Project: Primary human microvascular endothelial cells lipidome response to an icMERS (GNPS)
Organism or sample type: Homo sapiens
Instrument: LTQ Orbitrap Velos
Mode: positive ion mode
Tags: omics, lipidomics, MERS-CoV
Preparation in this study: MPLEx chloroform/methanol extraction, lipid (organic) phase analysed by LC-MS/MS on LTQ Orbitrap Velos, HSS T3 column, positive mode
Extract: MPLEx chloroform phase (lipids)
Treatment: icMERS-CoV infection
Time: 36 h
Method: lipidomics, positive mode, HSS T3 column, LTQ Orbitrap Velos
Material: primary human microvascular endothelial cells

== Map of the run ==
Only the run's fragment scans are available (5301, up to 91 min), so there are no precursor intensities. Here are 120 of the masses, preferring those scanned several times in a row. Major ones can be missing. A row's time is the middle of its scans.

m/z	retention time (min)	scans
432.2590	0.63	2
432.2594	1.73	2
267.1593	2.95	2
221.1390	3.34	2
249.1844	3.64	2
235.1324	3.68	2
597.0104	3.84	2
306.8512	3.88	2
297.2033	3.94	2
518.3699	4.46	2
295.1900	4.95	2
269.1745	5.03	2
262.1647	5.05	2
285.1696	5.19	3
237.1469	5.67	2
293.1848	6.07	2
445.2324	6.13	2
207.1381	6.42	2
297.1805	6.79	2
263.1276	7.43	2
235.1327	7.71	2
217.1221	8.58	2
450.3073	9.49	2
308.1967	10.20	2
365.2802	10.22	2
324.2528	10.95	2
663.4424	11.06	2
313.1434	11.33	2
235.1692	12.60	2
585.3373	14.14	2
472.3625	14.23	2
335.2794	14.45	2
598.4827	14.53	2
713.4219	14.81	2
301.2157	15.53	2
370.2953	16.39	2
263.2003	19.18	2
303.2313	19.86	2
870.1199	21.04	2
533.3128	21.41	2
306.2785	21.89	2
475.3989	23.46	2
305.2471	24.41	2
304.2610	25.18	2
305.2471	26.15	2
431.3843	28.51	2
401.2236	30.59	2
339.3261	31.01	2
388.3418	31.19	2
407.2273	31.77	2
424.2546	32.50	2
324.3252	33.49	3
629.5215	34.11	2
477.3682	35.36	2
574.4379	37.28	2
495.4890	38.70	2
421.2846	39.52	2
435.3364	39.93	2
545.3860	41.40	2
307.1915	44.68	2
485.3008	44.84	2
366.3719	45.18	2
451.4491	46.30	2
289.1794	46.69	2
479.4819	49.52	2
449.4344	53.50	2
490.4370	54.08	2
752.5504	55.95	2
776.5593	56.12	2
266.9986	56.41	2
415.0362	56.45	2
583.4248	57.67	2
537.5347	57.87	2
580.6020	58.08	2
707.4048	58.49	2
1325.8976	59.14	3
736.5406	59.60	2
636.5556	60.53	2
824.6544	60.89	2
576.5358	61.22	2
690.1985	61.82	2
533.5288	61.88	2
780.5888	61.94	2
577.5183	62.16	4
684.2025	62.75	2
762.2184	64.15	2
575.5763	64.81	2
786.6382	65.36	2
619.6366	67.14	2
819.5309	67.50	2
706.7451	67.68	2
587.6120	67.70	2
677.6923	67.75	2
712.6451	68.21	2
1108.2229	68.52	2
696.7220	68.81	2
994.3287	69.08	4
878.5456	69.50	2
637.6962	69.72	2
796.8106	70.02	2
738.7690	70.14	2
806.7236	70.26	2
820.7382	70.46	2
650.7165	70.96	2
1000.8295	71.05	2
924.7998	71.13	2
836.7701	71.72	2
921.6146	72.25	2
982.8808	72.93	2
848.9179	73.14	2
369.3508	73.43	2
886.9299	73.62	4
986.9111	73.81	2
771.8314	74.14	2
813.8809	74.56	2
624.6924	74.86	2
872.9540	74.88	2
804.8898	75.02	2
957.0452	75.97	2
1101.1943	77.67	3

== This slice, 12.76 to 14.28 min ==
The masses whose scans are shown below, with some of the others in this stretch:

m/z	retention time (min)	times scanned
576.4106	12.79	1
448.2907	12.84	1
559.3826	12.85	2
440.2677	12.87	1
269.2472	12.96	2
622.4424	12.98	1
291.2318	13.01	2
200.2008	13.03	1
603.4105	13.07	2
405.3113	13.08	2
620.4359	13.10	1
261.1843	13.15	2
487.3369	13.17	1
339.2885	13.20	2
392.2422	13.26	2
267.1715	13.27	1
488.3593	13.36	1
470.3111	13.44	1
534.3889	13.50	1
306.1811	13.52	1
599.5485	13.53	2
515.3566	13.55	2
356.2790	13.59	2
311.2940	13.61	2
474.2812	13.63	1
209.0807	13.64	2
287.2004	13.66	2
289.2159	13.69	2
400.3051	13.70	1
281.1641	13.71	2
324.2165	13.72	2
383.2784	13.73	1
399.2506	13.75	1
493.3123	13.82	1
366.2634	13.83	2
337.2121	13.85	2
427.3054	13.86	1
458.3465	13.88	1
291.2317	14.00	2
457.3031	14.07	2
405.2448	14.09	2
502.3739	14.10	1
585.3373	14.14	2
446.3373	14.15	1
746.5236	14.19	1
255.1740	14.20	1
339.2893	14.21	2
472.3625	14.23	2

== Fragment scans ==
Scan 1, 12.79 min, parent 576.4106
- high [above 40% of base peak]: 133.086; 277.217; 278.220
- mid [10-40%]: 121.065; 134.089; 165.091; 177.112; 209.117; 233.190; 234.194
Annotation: Tentatively Anapoe-X-114, CC(C)(C)CC(C)(C)c1ccc(OCCOCCOCCOCCOCCOCCOCCOCCO)cc1 or a related isomer (C30H54O9, [M+NH4]+). Estimated probability 0.52.
Peak assignments:
121.065 C8H9O+
133.086 C6H13O3+
165.091 C10H13O2+
177.112 C8H17O4+
209.117 C12H17O3+
233.190 C16H25O+
277.217 C18H29O2+
Possible structures for C30H54O9 [M+NH4]+ (probability):
Anapoe-X-114, CC(C)(C)CC(C)(C)c1ccc(OCCOCCOCCOCCOCCOCCOCCOCCO)cc1, p=0.47
CCCCCCCCc1ccc(OCCOCCOCCOCCOCCOCCOCCOCCO)cc1, p=0.08
not listed, p=0.45

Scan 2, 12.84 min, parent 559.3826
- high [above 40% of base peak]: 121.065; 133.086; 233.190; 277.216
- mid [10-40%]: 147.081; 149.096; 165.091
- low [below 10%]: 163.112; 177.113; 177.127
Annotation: Comes out with scan 1, and together they fit one molecule, C30H54O9, as [M+NH4]+ there and [M+H]+ here. So this ion is probably C30H55O9+.
Peak assignments:
121.065 C8H9O+
133.086 C6H13O3+
147.081 C10H11O+
149.096 C10H13O+
163.112 C11H15O+
165.091 C10H13O2+
177.113 C8H17O4+
177.127 C12H17O+
233.190 C16H25O+
277.216 C18H29O2+

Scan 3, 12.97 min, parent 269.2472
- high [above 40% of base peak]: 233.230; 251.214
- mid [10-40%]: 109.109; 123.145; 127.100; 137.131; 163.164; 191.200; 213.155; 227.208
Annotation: Ion formula C17H33O2+; adduct and structure open. A better scan would help confirm this. Some main peaks are unassigned, so the spectrum may be mixed.

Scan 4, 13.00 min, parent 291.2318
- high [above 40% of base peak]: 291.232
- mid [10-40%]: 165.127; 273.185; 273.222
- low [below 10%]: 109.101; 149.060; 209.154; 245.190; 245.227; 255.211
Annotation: C19H31O2+; most likely C19H30O2 as [M+H]+. No structure assigned. Estimated probability 0.93.
Peak assignments:
109.101 C8H13+
149.060 C9H9O2+
165.127 C11H17O+
209.154 C13H21O2+
245.190 C17H25O+
245.227 C18H29+
255.211 C19H27+
273.222 C19H29O+
291.232 C19H31O2+ (precursor)

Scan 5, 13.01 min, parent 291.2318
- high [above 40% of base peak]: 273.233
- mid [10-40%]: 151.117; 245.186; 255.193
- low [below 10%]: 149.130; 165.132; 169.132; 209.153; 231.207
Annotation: Ion formula C19H31O2+; adduct and structure open. A better scan would help confirm this. Some main peaks are unassigned, so the spectrum may be mixed.

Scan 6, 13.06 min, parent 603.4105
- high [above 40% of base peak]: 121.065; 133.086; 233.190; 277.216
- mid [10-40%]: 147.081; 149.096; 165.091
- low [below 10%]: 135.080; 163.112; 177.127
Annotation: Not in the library, but it fragments like Nonoxynol-9 (CCCCCCCCCc1ccc(OCCOCCOCCOCCOCCOCCOCCOCCOCCO)cc1) offset by -14.0157 = -CH2. Likely C32H58O10, observed as [M+H]+. The formula is firmer than the structure.
Peak assignments:
121.065 C8H9O+
133.086 C6H13O3+
147.081 C10H11O+
165.091 C10H13O2+
233.190 C16H25O+
277.216 C18H29O2+

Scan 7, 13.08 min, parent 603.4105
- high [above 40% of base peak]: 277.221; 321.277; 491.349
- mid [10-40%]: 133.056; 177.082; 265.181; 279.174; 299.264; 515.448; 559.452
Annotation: Best ion formula, uncertain: C32H59O10+. A better scan would help confirm this. Some main peaks are unassigned, so the spectrum may be mixed.

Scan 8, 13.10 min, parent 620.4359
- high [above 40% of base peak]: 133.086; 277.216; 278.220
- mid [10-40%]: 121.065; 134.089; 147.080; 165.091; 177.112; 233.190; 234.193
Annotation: C32H62NO10+; most likely C32H58O10 as [M+NH4]+. No structure assigned. Estimated probability 0.97.
Peak assignments:
121.065 C8H9O+
133.086 C6H13O3+
147.080 C10H11O+
165.091 C10H13O2+
177.112 C8H17O4+
233.190 C16H25O+
277.216 C18H29O2+
Possible structures for C32H58O10 [M+NH4]+ (probability):
Igepal CA, CC(C)(C)CC(C)(C)c1ccc(OCCOCCOCCOCCOCCOCCOCCOCCOCCO)cc1, p=0.44
CCCCCCCCc1ccc(OCCOCCOCCOCCOCCOCCOCCOCCOCCO)cc1, p=0.08
not listed, p=0.48

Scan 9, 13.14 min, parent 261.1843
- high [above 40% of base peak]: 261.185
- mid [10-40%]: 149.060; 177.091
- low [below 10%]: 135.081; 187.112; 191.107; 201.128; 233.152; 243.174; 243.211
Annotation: C17H25O2+; most likely C17H24O2 as [M+H]+. No structure assigned. Estimated probability 0.85.
Peak assignments:
135.081 C9H11O+
149.060 C9H9O2+
177.091 C11H13O2+
187.112 C13H15O+
191.107 C12H15O2+
201.128 C14H17O+
243.174 C17H23O+
261.185 C17H25O2+ (precursor)

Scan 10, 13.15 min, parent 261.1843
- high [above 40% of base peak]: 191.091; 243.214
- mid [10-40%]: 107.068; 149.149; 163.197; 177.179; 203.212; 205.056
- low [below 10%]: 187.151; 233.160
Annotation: Ion formula C17H25O2+; adduct and structure open. A better scan would help confirm this. Some main peaks are unassigned, so the spectrum may be mixed.

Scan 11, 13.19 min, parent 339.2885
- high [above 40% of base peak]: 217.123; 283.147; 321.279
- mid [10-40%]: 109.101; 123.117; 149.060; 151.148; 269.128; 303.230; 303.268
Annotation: Ion formula C21H39O3+; adduct and structure open. Estimated probability 0.99.
Peak assignments:
109.101 C8H13+
123.117 C9H15+
151.148 C11H19+
303.268 C21H35O+
321.279 C21H37O2+

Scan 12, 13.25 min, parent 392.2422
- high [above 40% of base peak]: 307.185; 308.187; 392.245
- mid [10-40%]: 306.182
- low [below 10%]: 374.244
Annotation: Best ion formula, uncertain: C22H34NO5+. A better scan would help confirm this. Estimated probability 0.79.
Peak assignments:
306.182 C18H26O4+•
308.187 C17H26NO4+
392.245 C22H34NO5+ (precursor)

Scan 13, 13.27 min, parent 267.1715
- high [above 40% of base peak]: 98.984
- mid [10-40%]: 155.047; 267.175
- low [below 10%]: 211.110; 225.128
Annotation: C12H27O4P, seen as [M+H]+; assigned to Tributyl phosphate, CCCCOP(=O)(OCCCC)OCCCC. Estimated probability 0.91. Likely class: Organic phosphoric acids and derivatives.
Peak assignments:
98.984 H4O4P+
155.047 C4H12O4P+
211.110 C8H20O4P+ from *OP(=O)(OCCCC)OCCCC
Possible structures for C12H27O4P [M+H]+ (probability):
Tributyl phosphate, CCCCOP(=O)(OCCCC)OCCCC, p=0.91
not listed, p=0.09

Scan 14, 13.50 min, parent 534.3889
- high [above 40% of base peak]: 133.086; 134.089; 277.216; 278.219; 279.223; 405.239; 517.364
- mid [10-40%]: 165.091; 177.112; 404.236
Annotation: Mass differences fit NH3 to 517.364. Ranked ion formulas (unconfirmed): C30H52N3O5+ 0.67. If C30H52N3O5+: assigned ions: 517.364 C30H49N2O5+, 405.239 C22H33N2O5+, 277.216 C18H29O2+, 165.091 C10H13O2+. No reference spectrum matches.

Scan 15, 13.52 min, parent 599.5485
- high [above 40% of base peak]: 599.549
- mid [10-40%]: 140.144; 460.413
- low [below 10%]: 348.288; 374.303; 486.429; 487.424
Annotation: C35H67N8+; most likely C35H66N8 as [M+H]+. No structure assigned. Estimated probability 0.88. Likely class: Organonitrogen compounds.
Peak assignments:
140.144 C9H18N+
348.288 C18H34N7+
374.303 C20H36N7+
460.413 C26H50N7+
486.429 C28H52N7+
487.424 C27H51N8+
599.549 C35H67N8+ (precursor)
Possible structures for C35H66N8 [M+H]+ (probability):
CC(C)(C)CC(C)(C)Nc1nc2nc(n1)N(C1CC(C)(C)NC(C)(C)C1)CCCCCCN2C1CC(C)(C)NC(C)(C)C1, p=0.25
Cc1nc(NC2CCCCC2)nc(N(CCCCCCN(C)C2CC(C)(C)NC(C)(C)C2)C2CC(C)(C)NC(C)(C)C2)n1, p=0.06
not listed, p=0.69

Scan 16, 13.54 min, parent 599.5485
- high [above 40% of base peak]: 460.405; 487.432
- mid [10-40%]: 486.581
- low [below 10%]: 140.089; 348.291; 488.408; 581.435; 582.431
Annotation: Ion formula C35H67N8+; adduct and structure open. A better scan would help confirm this.

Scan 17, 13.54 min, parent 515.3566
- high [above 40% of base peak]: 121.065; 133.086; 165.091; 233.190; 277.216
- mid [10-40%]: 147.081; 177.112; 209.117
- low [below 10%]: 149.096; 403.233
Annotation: Tentatively CC(C)(C)CC(C)(C)c1ccc(OCCOCCOCCOCCOCCOCCOCCO)cc1 (C28H50O8, [M+H]+). Estimated probability 0.67. Likely class: Benzene and substituted derivatives.
Peak assignments:
121.065 C8H9O+
147.081 C10H11O+
149.096 C10H13O+
165.091 C10H13O2+
209.117 C12H17O3+
233.190 C16H25O+
277.216 C18H29O2+
403.233 C20H35O8+
Possible structures for C28H50O8 [M+H]+ (probability):
CC(C)(C)CC(C)(C)c1ccc(OCCOCCOCCOCCOCCOCCOCCO)cc1, p=0.67
CCCCCCCCc1ccc(OCCOCCOCCOCCOCCOCCOCCO)cc1, p=0.03
not listed, p=0.30

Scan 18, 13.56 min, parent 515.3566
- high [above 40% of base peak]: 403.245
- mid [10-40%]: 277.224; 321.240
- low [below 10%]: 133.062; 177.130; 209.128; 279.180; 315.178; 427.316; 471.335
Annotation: Ion formula C28H51O8+; adduct and structure open. A better scan would help confirm this. Some main peaks are unassigned, so the spectrum may be mixed.

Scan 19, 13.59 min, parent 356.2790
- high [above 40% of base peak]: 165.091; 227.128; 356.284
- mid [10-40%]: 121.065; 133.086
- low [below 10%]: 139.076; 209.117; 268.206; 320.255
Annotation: Ranked ion formulas (unconfirmed): C20H38NO4+ 0.89. If C20H38NO4+: peaks explained: 268.206 C19H26N+, 227.128 C12H19O4+, 165.091 C10H13O2+, 139.076 C8H11O2+, 121.065 C8H9O+. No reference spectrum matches.

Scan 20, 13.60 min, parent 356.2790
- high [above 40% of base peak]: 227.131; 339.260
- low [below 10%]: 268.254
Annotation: Best ion formula, uncertain: C20H38NO4+. Some main peaks are unassigned, so the spectrum may be mixed.

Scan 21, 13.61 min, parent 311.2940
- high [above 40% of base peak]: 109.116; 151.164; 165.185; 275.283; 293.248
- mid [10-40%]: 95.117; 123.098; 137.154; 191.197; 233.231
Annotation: Best ion formula, uncertain: C20H39O2+. Some main peaks are unassigned, so the spectrum may be mixed.

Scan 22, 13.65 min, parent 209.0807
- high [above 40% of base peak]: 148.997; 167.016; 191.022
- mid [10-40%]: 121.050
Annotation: Likely calcium adduct ion: CaC5H17N2O4+. Estimated probability 0.75.

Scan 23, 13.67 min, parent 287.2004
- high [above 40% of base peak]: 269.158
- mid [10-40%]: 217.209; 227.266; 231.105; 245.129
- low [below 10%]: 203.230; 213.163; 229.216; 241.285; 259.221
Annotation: Ion formula C19H27O2+; adduct and structure open. A better scan would help confirm this. Some main peaks are unassigned, so the spectrum may be mixed.

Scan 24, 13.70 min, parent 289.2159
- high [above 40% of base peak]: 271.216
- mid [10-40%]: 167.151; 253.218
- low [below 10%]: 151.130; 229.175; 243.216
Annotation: Ion formula C19H29O2+; adduct and structure open. A better scan would help confirm this. Some main peaks are unassigned, so the spectrum may be mixed.

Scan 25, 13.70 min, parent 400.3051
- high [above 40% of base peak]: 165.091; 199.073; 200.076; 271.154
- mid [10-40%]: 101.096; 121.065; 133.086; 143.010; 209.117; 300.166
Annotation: Likely Triton X-45(n=4), CC(C)(C)CC(C)(C)c1ccc(OCCOCCOCCOCCO)cc1 (C22H38O5, [M+NH4]+). Estimated probability 0.70. Likely class: Benzene and substituted derivatives.
Peak assignments:
101.096 C6H13O+
121.065 C8H9O+
165.091 C10H13O2+
209.117 C12H17O3+
271.154 C14H23O5+ from *c1ccc(OCCOCCOCCOCCO)cc1
Possible structures for C22H38O5 [M+NH4]+ (probability):
Triton X-45(n=4), CC(C)(C)CC(C)(C)c1ccc(OCCOCCOCCOCCO)cc1, p=0.70
not listed, p=0.30

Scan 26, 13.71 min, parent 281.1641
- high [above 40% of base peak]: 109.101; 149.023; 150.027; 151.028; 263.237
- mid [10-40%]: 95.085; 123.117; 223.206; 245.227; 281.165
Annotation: Small ions: 123.117 C9H15+, 109.101 C8H13+, 95.085 C7H11+. No formula scored well. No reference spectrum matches.

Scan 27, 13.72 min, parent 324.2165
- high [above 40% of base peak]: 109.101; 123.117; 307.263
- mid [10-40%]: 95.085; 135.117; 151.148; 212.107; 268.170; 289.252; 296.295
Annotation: Best ion formula, uncertain: C18H30NO4+. Estimated probability 0.77.
Peak assignments:
95.085 C7H11+
109.101 C8H13+
123.117 C9H15+
135.117 C10H15+
151.148 C11H19+

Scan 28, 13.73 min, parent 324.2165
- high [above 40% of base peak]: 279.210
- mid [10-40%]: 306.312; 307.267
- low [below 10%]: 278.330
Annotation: Best ion formula, uncertain: C18H30NO4+. Some main peaks are unassigned, so the spectrum may be mixed.

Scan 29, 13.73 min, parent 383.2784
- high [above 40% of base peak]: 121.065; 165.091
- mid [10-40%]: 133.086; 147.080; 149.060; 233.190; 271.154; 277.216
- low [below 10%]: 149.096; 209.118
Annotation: Elutes with scan 25, and the two masses fit one molecule, C22H38O5, as [M+NH4]+ there and [M+H]+ here. Likely Triton X-45(n=4), CC(C)(C)CC(C)(C)c1ccc(OCCOCCOCCOCCO)cc1 (C22H38O5, [M+H]+). Estimated probability 0.75. Likely class: Benzene and substituted derivatives.
Peak assignments:
121.065 C8H9O+
147.080 C10H11O+
149.060 C9H9O2+
149.096 C10H13O+
165.091 C10H13O2+
209.118 C12H17O3+
233.190 C16H25O+ from *CCOc1ccc(C(C)(C)CC(C)(C)C)cc1
271.154 C14H23O5+ from *c1ccc(OCCOCCOCCOCCO)cc1
277.216 C18H29O2+ from *CCOCCOc1ccc(C(C)(C)CC(C)(C)C)cc1
Possible structures for C22H38O5 [M+H]+ (probability):
Triton X-45(n=4), CC(C)(C)CC(C)(C)c1ccc(OCCOCCOCCOCCO)cc1, p=0.75
not listed, p=0.25

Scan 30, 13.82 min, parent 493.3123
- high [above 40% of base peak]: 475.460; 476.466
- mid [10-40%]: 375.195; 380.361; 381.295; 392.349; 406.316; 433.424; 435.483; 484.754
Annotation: Best ion formula, uncertain: C26H46NaO7+. This ion alone may not settle the call.

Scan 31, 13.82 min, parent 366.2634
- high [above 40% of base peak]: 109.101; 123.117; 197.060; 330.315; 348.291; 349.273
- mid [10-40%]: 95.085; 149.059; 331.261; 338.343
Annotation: Ion formula C21H36NO4+; adduct and structure open.

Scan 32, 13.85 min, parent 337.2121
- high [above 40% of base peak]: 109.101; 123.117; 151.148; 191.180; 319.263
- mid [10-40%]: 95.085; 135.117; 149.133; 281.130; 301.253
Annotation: Small ions: 151.148 C11H19+, 149.133 C11H17+, 135.117 C10H15+, 123.117 C9H15+, 109.101 C8H13+, 95.085 C7H11+. No formula scored well. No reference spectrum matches.

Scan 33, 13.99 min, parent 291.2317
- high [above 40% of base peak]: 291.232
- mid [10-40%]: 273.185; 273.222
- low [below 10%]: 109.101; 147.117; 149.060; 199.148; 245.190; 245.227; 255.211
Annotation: Ion formula C19H31O2+; adduct and structure open. Estimated probability 1.00.
Peak assignments:
109.101 C8H13+
147.117 C11H15+
149.060 C9H9O2+
245.190 C17H25O+
245.227 C18H29+
255.211 C19H27+
273.222 C19H29O+
291.232 C19H31O2+ (precursor)

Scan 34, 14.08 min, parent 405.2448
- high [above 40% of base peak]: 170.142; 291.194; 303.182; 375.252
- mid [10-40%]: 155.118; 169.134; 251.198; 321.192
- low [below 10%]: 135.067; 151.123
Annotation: Small ions: 169.134 C9H17N2O+, 155.118 C8H15N2O+, 151.123 C9H15N2+, 135.067 C6H7N4+. No formula scored well. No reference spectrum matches.

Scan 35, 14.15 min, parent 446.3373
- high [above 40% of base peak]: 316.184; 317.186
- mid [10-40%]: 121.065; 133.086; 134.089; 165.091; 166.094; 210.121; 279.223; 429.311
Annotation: Mass differences fit NH3 to 429.311. Small ions: 133.086 C6H13O3+, 121.065 C8H9O+. No formula scored well. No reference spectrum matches.

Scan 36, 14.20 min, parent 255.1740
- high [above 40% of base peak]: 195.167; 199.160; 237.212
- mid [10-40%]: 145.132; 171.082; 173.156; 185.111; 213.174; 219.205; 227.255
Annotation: Best ion formula, uncertain: C18H23O+. This ion alone may not settle the call. Some main peaks are unassigned, so the spectrum may be mixed.

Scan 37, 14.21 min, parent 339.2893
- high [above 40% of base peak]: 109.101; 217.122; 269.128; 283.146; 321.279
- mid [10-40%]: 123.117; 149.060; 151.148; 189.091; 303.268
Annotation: Ion formula C21H39O3+; adduct and structure open. Estimated probability 0.99.
Peak assignments:
109.101 C8H13+
123.117 C9H15+
151.148 C11H19+
303.268 C21H35O+
321.279 C21H37O2+

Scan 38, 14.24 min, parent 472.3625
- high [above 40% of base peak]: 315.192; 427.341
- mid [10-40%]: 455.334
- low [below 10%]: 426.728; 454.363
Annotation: C26H50NO6+; most likely C26H46O6 as [M+NH4]+. No structure assigned. Estimated probability 0.79. Likely class: Benzene and substituted derivatives. A better scan would help confirm this.
Peak assignments:
427.341 C25H47O5+
Possible structures for C26H46O6 [M+NH4]+ (probability):
CCOCCOCCOCCOCCOCCOc1ccc(C(C)(C)CC(C)(C)C)cc1, p=0.10
not listed, p=0.90

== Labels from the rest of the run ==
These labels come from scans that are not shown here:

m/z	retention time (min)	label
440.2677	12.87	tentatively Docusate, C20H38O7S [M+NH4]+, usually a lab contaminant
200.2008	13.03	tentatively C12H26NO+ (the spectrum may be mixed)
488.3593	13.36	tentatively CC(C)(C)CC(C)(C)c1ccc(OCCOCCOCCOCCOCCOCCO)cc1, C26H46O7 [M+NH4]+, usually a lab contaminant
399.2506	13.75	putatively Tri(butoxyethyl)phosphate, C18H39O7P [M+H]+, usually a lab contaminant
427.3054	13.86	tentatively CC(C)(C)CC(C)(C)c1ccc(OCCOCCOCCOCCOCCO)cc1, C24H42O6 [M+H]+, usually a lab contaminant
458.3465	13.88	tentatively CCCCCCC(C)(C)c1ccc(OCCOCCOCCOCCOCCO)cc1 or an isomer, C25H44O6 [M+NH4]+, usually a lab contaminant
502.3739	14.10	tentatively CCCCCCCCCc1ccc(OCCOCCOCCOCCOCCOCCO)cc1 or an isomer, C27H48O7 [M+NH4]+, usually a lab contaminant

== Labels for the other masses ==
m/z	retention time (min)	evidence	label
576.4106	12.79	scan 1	tentatively Anapoe-X-114 or an isomer, C30H54O9 [M+NH4]+, usually a lab contaminant
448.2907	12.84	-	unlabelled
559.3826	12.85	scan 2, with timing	probably [M+H]+ of the molecule that gives 576.4106 (tentatively Anapoe-X-114 or an isomer), usually a lab contaminant
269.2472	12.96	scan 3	probably C17H33O2+ (the spectrum may be mixed)
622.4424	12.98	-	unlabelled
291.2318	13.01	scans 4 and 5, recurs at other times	probably C19H30O2 [M+H]+ (perhaps background, or a peak's tail)
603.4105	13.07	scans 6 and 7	probably C32H58O10 [M+H]+
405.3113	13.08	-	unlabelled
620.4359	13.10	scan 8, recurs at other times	probably C32H58O10 [M+NH4]+ (perhaps background, or a peak's tail)
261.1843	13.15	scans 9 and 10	probably C17H24O2 [M+H]+
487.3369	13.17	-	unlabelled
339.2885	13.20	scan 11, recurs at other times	C21H39O3+ (perhaps background, or a peak's tail)
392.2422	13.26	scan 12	tentatively C22H34NO5+
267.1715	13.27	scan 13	Tributyl phosphate, C12H27O4P [M+H]+, usually a lab contaminant
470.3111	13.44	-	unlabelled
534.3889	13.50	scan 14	unlabelled
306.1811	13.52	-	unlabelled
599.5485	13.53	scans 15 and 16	probably C35H66N8 [M+H]+
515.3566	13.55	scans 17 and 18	tentatively CC(C)(C)CC(C)(C)c1ccc(OCCOCCOCCOCCOCCOCCOCCO)cc1, C28H50O8 [M+H]+, usually a lab contaminant
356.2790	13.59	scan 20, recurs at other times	tentatively C20H38NO4+ (the spectrum may be mixed) (perhaps background, or a peak's tail)
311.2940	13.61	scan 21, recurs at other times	tentatively C20H39O2+ (the spectrum may be mixed) (perhaps background, or a peak's tail)
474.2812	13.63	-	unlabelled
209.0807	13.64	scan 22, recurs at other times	probably a calcium adduct ion (perhaps background, or a peak's tail)
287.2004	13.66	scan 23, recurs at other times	probably C19H27O2+ (the spectrum may be mixed) (perhaps background, or a peak's tail)
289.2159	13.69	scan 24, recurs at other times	probably C19H29O2+ (the spectrum may be mixed) (perhaps background, or a peak's tail)
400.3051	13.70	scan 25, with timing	probably [M+NH4]+ of the molecule that gives 383.2784 (likely Triton X-45(n=4)), usually a lab contaminant
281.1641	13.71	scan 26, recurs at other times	unlabelled (perhaps background, or a peak's tail)
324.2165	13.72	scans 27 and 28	tentatively C18H30NO4+
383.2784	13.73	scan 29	likely Triton X-45(n=4), C22H38O5 [M+H]+, usually a lab contaminant
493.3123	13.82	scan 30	tentatively C26H46NaO7+
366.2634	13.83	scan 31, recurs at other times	probably C21H36NO4+ (perhaps background, or a peak's tail)
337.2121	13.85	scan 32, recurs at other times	unlabelled (perhaps background, or a peak's tail)
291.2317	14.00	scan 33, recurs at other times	C19H31O2+ (perhaps background, or a peak's tail)
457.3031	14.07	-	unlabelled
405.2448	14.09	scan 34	unlabelled
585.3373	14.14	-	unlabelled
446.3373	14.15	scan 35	unlabelled
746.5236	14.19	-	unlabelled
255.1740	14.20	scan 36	tentatively C18H23O+ (the spectrum may be mixed)
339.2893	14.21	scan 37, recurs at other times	C21H39O3+ (perhaps background, or a peak's tail)
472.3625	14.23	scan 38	probably C26H46O6 [M+NH4]+

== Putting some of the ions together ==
- At 12.79 min, 2 masses probably come from one molecule, tentatively Anapoe-X-114 or an isomer (C30H54O9), usually a lab contaminant: 576.4106 [M+NH4]+ and 559.3826 [M+H]+.
- At 13.73 min, 2 masses probably come from one molecule, likely Triton X-45(n=4) (C22H38O5), usually a lab contaminant: 383.2784 [M+H]+ and 400.3051 [M+NH4]+.